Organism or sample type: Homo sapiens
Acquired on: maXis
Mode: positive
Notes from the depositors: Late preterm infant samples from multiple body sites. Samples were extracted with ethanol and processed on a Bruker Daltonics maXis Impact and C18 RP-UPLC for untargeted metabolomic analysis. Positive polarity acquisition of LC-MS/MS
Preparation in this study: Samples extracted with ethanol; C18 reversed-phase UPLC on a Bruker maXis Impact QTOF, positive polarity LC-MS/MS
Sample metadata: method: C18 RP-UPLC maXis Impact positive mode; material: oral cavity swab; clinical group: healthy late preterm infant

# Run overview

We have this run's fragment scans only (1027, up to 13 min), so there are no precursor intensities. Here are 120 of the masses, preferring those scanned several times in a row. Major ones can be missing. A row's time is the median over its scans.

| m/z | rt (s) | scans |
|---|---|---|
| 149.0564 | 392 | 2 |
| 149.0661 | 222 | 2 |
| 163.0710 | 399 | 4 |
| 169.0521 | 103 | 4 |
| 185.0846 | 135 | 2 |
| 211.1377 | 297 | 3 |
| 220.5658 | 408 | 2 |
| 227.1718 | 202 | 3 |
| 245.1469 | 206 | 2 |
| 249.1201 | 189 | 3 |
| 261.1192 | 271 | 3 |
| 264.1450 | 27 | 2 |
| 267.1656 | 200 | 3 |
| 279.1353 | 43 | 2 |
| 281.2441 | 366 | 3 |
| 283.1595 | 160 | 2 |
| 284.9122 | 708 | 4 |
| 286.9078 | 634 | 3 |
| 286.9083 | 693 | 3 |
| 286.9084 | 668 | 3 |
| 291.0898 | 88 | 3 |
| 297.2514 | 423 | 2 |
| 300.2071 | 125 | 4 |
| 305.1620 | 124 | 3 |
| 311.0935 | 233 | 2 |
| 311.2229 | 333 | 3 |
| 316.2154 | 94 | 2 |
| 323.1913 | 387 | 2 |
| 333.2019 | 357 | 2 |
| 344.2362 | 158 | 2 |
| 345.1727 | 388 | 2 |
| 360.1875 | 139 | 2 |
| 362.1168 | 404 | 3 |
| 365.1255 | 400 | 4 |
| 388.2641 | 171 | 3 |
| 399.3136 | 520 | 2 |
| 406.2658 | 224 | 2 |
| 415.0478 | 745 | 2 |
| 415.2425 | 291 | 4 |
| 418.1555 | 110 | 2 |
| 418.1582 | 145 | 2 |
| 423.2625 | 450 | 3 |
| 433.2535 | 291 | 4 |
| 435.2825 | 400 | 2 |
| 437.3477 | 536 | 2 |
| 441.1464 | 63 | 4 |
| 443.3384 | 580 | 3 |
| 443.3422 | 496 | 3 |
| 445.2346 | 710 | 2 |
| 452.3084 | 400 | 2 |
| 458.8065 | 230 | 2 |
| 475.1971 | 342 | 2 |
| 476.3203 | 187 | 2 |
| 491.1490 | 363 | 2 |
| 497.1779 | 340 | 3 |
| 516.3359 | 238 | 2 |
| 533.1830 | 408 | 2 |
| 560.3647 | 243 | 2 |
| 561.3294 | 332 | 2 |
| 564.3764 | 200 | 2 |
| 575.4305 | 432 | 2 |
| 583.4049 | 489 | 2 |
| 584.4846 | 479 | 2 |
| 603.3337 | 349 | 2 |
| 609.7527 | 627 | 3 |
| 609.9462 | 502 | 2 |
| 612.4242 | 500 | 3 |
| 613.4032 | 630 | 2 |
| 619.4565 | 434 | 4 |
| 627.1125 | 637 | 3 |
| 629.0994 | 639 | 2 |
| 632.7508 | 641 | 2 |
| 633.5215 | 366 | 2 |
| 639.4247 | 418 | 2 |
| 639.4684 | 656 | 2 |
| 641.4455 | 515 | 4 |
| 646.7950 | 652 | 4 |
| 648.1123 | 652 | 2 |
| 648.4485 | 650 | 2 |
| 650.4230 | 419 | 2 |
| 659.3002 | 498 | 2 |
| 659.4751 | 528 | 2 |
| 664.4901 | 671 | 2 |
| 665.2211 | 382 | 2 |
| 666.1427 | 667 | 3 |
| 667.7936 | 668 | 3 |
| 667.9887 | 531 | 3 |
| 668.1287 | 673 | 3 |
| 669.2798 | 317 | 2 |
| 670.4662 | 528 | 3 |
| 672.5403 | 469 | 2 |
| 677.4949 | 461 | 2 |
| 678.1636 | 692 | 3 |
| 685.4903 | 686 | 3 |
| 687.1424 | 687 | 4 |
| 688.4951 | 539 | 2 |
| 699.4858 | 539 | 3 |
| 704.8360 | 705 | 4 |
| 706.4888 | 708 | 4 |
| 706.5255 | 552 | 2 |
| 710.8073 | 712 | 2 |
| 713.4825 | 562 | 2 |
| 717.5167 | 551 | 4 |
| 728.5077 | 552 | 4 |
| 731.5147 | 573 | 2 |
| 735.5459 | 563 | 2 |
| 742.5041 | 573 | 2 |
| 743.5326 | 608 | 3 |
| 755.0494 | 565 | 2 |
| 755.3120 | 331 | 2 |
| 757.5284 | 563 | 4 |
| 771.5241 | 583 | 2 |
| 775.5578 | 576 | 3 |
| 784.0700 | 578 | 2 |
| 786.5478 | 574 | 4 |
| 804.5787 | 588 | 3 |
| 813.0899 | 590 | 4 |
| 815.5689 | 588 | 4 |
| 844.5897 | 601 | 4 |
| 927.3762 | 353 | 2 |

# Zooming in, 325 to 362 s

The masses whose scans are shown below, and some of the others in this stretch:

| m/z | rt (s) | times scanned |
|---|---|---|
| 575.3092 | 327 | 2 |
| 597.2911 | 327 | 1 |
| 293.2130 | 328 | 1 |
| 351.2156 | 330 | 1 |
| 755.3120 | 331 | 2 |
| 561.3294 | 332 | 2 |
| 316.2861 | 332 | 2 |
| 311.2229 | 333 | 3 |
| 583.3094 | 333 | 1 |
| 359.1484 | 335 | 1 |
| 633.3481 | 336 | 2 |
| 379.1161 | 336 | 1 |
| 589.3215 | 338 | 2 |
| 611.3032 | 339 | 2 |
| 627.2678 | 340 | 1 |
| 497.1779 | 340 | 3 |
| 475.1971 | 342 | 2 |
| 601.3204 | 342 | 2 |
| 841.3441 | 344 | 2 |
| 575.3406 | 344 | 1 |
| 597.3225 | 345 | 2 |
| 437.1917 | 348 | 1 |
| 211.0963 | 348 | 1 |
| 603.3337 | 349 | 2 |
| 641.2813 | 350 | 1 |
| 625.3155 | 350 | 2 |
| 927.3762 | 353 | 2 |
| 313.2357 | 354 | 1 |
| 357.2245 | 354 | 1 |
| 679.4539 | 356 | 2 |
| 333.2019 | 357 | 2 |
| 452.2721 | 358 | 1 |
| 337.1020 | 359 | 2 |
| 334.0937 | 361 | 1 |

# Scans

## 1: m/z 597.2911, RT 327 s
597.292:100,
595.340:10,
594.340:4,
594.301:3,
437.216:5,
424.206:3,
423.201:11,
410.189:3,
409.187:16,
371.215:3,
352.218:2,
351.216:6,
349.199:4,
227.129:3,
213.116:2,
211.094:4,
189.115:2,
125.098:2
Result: Ion formula probably C28H46NaO12+.
Peaks: 189.115 C9H17O4+ | 211.094 C9H16NaO4+ | 227.129 C12H19O4+ | 597.292 precursor

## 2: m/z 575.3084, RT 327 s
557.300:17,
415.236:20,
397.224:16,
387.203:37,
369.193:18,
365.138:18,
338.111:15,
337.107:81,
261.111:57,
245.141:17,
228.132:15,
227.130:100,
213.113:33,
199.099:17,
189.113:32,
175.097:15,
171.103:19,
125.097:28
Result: Ion formula probably C28H47O12+.
Peaks: 125.097 C8H13O+ | 171.103 C9H15O3+ | 175.097 C8H15O4+ | 189.113 C9H17O4+ | 199.099 C10H15O4+ | 213.113 C11H17O4+ | 227.130 C12H19O4+ | 245.141 C12H21O5+ | 261.111 C15H17O4+ | 369.193 C19H29O7+ | 387.203 C19H31O8+ | 397.224 C21H33O7+ | 415.236 C21H35O8+ | 557.300 C28H45O11+ loss of H2O

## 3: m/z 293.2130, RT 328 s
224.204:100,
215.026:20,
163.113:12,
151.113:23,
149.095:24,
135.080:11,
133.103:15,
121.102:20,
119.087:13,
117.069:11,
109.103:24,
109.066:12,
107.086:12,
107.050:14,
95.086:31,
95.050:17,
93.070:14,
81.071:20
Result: Composition C18H29O3+; not identified further. This scan alone may not settle the call.
Peaks: 81.071 C6H9+ | 93.070 C7H9+ | 95.050 C6H7O+ | 95.086 C7H11+ | 107.050 C7H7O+ | 107.086 C8H11+ | 109.066 C7H9O+ | 109.103 C8H13+ | 117.069 C9H9+ | 119.087 C9H11+ | 121.102 C9H13+ | 133.103 C10H13+ | 135.080 C9H11O+ | 149.095 C10H13O+ | 151.113 C10H15O+ | 163.113 C11H15O+

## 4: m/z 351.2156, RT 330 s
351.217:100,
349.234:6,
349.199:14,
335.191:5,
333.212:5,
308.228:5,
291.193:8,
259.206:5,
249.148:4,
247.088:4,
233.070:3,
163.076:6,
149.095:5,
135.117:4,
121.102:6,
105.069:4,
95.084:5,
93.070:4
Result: Ion formula probably C20H31O5+.

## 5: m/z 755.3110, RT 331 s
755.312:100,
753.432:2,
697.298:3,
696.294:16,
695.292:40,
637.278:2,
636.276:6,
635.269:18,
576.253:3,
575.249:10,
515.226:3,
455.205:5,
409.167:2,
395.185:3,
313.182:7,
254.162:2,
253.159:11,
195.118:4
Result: Ion formula probably C34H52NaO17+.
Peaks: 195.118 C15H15+ | 455.205 C24H32NaO7+ | 515.226 C26H36NaO9+ | 575.249 C28H40NaO11+ | 755.312 precursor

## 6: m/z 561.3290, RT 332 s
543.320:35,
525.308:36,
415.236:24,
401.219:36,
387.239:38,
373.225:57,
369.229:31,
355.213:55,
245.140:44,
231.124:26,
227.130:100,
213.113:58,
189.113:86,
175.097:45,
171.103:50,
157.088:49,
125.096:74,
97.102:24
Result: Ion formula probably C28H49O11+.
Peaks: 97.102 C7H13+ | 125.096 C8H13O+ | 157.088 C8H13O3+ | 171.103 C9H15O3+ | 175.097 C8H15O4+ | 189.113 C9H17O4+ | 213.113 C11H17O4+ | 227.130 C12H19O4+ | 231.124 C11H19O5+ | 245.140 C12H21O5+ | 355.213 C19H31O6+ | 369.229 C20H33O6+ | 373.225 C19H33O7+ | 387.239 C20H35O7+ | 401.219 C20H33O8+ | 415.236 C21H35O8+ | 525.308 C28H45O9+ loss of 2 H2O | 543.320 C28H47O10+ loss of H2O

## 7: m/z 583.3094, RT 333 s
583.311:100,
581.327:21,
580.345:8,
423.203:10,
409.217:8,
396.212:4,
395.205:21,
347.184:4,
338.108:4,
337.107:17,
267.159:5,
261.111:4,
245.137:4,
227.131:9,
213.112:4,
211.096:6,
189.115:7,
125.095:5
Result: Likely formula C28H48O11 ([M+Na]+, ion C28H48NaO11+).
Peaks: 347.184 C18H28NaO5+ | 409.217 C20H34NaO7+ | 423.203 C20H32NaO8+ | 583.311 precursor

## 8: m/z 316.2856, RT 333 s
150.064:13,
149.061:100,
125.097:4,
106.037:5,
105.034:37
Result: Ion formula probably C18H38NO3+.

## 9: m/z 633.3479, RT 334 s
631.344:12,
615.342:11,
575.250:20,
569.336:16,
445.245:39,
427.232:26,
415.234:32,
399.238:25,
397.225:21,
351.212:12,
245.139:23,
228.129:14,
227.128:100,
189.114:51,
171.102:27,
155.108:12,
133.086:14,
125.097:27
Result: Ion formula probably C31H53O13+. This scan alone may not settle the call.
Peaks: 125.097 C8H13O+ | 133.086 C6H13O3+ | 155.108 C9H15O2+ | 171.102 C9H15O3+ | 189.114 C9H17O4+ | 227.128 C12H19O4+ | 245.139 C12H21O5+ | 397.225 C21H33O7+ | 399.238 C21H35O7+ | 415.234 C21H35O8+ | 427.232 C22H35O8+ | 445.245 C22H37O9+ | 569.336 C30H49O10+ loss of CH2O2 + H2O | 615.342 C31H51O12+ loss of H2O

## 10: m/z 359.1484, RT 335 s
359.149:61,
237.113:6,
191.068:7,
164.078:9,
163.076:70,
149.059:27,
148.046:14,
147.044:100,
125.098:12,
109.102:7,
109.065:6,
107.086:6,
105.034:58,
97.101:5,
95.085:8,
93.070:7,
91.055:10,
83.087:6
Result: Candidate ion formulas, none certain: C20H23O6+ 0.71. Top candidate: [M+H]+ of C20H22O6. Under C20H23O6+: assigned ions: 237.113 C13H17O4+, 191.068 C11H11O3+, 163.076 C10H11O2+, 149.059 C9H9O2+, 147.044 C9H7O2+, 125.098 C8H13O+, 109.102 C8H13+, 109.065 C7H9O+, 107.086 C8H11+, 105.034 C7H5O+, 97.101 C7H13+, 95.085 C7H11+, 93.070 C7H9+, 91.055 C7H7+, 83.087 C6H11+.

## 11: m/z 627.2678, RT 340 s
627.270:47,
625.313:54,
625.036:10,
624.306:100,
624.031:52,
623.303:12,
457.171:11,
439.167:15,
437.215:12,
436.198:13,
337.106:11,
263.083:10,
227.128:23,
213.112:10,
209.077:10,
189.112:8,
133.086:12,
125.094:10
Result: Ion formula probably C36H39N2O8+. Another ion of the same compound would help confirm this. Much of the strong signal is not assigned to this ion.

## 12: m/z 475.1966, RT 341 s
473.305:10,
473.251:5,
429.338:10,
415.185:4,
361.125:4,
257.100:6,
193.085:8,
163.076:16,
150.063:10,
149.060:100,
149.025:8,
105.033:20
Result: Likely formula C25H30O9 ([M+H]+, ion C25H31O9+). Another ion of the same compound would help confirm this.
Peaks: 105.033 C7H5O+ | 149.025 C8H5O3+ | 149.060 C9H9O2+ | 163.076 C10H11O2+ | 193.085 C11H13O3+ | 361.125 C19H21O7+

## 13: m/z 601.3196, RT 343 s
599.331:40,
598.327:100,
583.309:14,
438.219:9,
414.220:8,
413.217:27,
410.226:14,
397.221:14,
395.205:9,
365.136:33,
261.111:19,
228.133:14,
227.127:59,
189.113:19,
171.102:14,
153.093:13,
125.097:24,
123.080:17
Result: Likely formula C30H48O12 ([M+H]+, ion C30H49O12+). This scan alone may not settle the call.
Peaks: 123.080 C8H11O+ | 125.097 C8H13O+ | 153.093 C9H13O2+ | 171.102 C9H15O3+ | 189.113 C9H17O4+ | 227.127 C12H19O4+ | 261.111 C15H17O4+ | 395.205 C21H31O7+ | 397.221 C21H33O7+ | 413.217 C21H33O8+ | 583.309 C30H47O11+ loss of H2O

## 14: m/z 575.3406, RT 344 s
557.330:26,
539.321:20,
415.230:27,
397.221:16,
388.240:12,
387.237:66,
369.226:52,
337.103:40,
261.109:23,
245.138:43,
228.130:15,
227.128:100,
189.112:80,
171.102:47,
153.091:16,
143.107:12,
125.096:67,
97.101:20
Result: Ion formula probably C29H51O11+.
Peaks: 97.101 C7H13+ | 125.096 C8H13O+ | 143.107 C8H15O2+ | 153.091 C9H13O2+ | 171.102 C9H15O3+ | 189.112 C9H17O4+ | 227.128 C12H19O4+ | 245.138 C12H21O5+ | 369.226 C20H33O6+ | 387.237 C20H35O7+ | 397.221 C21H33O7+ | 415.230 C21H35O8+ | 539.321 C29H47O9+ loss of 2 H2O | 557.330 C29H49O10+ loss of H2O

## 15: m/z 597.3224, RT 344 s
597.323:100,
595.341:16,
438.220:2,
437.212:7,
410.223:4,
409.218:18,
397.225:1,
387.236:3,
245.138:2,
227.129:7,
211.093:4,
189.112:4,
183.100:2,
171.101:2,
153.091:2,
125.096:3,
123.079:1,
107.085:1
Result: Ion formula probably C29H50NaO11+.
Peaks: 107.085 C8H11+ | 125.096 C8H13O+ | 183.100 C8H16NaO3+ | 189.112 C9H17O4+ | 211.093 C9H16NaO4+ | 227.129 C12H19O4+ | 409.218 C20H34NaO7+ | 437.212 C21H34NaO8+ | 597.323 precursor

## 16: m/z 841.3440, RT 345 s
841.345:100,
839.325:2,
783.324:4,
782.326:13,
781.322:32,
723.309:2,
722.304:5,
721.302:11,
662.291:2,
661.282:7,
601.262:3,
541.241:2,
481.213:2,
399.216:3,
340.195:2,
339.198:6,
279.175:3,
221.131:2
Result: Precursor loses C2H4O2 to 781.322, C6H12O6 to 661.282.

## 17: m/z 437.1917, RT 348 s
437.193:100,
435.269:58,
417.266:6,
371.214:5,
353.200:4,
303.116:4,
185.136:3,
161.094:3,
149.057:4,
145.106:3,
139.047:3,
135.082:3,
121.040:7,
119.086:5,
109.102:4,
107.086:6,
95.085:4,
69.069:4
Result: Ion formula probably C24H30NaO6+. This scan alone may not settle the call.

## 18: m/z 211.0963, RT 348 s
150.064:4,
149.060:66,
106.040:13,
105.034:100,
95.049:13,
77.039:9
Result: Likely 2-(2-Hydroxyethoxy)ethyl benzoate, O=C(OCCOCCO)c1ccccc1 (C11H14O4, [M+H]+).
Peaks: 77.039 C6H5+ phenyl | 95.049 C6H7O+ | 105.034 C7H5O+ benzoyl | 149.060 C9H9O2+ (piece *CCOC(=O)c1ccccc1)
Ranked candidates for C11H14O4 [M+H]+: 2-(2-Hydroxyethoxy)ethyl benzoate, O=C(OCCOCCO)c1ccccc1, p=75% | other, p=25%

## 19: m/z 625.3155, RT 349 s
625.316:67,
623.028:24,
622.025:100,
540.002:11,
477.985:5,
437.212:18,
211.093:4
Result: Ion formula probably C30H50NaO12+. This scan alone may not settle the call. Much of the strong signal is not assigned to this ion.

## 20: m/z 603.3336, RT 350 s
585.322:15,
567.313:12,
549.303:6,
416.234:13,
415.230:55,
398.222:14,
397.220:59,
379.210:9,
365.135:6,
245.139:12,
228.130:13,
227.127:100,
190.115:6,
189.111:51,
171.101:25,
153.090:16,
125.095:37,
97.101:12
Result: Ion formula probably C30H51O12+.
Peaks: 97.101 C7H13+ | 125.095 C8H13O+ | 153.090 C9H13O2+ | 171.101 C9H15O3+ | 189.111 C9H17O4+ | 227.127 C12H19O4+ | 245.139 C12H21O5+ | 379.210 C21H31O6+ | 397.220 C21H33O7+ | 415.230 C21H35O8+ | 549.303 C30H45O9+ loss of 3 H2O | 567.313 C30H47O10+ loss of 2 H2O | 585.322 C30H49O11+ loss of H2O

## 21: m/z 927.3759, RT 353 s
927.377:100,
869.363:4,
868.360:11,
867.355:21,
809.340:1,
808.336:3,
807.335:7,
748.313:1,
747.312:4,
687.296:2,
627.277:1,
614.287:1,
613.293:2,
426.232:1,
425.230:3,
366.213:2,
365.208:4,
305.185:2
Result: Precursor loses C2H4O2 to 867.355, C6H12O6 to 747.312.

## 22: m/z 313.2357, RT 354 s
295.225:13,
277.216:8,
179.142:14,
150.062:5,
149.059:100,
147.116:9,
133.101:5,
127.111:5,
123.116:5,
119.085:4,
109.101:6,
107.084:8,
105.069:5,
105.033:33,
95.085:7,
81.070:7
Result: Composition C18H33O4+; not identified further. This scan alone may not settle the call.
Peaks: 81.070 C6H9+ | 95.085 C7H11+ | 105.033 C7H5O+ | 105.069 C8H9+ | 107.084 C8H11+ | 109.101 C8H13+ | 119.085 C9H11+ | 123.116 C9H15+ | 127.111 C8H15O+ | 133.101 C10H13+ | 147.116 C11H15+ | 149.059 C9H9O2+ | 179.142 C12H19O+ | 277.216 C18H29O2+ loss of 2 H2O | 295.225 C18H31O3+ loss of H2O

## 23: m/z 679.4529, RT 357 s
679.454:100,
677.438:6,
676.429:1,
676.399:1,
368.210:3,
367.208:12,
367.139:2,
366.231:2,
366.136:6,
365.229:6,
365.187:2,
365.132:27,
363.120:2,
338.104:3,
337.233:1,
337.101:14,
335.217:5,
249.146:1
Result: Candidate ion formulas, none certain: C35H68O10P+ 0.09.

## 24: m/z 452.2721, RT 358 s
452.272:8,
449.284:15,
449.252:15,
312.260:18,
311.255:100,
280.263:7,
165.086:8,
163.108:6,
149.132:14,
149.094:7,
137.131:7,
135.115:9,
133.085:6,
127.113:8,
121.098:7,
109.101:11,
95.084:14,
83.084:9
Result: Composition C21H43NO7P+; not identified further. Likely class: Glycerophospholipids. This scan alone may not settle the call.
Peaks: 83.084 C6H11+ | 95.084 C7H11+ | 109.101 C8H13+ | 127.113 C8H15O+ | 133.085 C6H13O3+ | 137.131 C10H17+ | 149.132 C11H17+ | 280.263 C18H34NO+ | 311.255 C19H35O3+

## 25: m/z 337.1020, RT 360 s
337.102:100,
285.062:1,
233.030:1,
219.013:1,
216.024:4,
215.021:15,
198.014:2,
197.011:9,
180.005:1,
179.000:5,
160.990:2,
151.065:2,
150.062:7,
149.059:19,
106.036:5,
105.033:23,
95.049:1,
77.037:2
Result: Likely Diethylene glycol dibenzoate, O=C(OCCOCCOC(=O)c1ccccc1)c1ccccc1 (C18H18O5, [M+Na]+). Likely class: Benzene and substituted derivatives.
Ranked candidates for C18H18O5 [M+Na]+: Diethylene glycol dibenzoate, O=C(OCCOCCOC(=O)c1ccccc1)c1ccccc1, p=88% | other, p=12%

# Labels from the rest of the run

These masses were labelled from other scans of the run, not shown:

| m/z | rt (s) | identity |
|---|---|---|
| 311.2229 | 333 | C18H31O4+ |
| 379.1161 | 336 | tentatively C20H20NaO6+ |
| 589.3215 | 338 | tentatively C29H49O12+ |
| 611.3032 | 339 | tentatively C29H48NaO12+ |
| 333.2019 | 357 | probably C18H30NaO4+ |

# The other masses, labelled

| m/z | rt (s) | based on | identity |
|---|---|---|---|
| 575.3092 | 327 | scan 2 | tentatively C28H47O12+ |
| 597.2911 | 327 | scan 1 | tentatively C28H46NaO12+ |
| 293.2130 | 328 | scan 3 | probably C18H29O3+ |
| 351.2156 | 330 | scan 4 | tentatively C20H31O5+ |
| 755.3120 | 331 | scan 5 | tentatively C34H52NaO17+ |
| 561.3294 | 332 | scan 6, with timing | probably [M+H]+ of the molecule that gives 583.3094 (C28H48O11) |
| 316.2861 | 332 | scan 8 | tentatively C18H38NO3+ |
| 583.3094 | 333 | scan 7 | probably C28H48O11 [M+Na]+ |
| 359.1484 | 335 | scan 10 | unknown |
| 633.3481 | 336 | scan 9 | tentatively C31H53O13+ |
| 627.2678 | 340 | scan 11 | tentatively C36H39N2O8+ (the spectrum may be mixed) |
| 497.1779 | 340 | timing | probably [M+Na]+ of the molecule that gives 475.1971 (C25H30O9) |
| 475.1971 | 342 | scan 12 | probably C25H30O9 [M+H]+ |
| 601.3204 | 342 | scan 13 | probably C30H48O12 [M+H]+ |
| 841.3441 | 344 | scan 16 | unknown |
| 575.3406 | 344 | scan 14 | tentatively C29H51O11+ |
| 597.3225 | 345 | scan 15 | tentatively C29H50NaO11+ |
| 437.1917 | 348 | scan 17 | tentatively C24H30NaO6+ |
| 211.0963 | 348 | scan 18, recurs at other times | likely 2-(2-Hydroxyethoxy)ethyl benzoate, C11H14O4 [M+H]+, usually a lab contaminant (perhaps background, or a peak's tail) |
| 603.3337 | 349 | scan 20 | tentatively C30H51O12+ |
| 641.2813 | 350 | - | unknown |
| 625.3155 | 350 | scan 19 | tentatively C30H50NaO12+ (the spectrum may be mixed) |
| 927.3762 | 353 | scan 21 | unknown |
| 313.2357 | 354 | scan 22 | probably C18H33O4+ |
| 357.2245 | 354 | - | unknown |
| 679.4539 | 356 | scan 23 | unknown |
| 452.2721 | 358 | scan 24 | probably C21H43NO7P+ |
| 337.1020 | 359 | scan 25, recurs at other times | likely Diethylene glycol dibenzoate, C18H18O5 [M+Na]+, usually a lab contaminant (perhaps background, or a peak's tail) |
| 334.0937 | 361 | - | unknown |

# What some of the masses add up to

- At 333 s, 2 masses probably come from one molecule, C28H48O11: 583.3094 [M+Na]+ and 561.3294 [M+H]+.
- At 342 s, 2 masses probably come from one molecule, C25H30O9: 475.1971 [M+H]+ and 497.1779 [M+Na]+.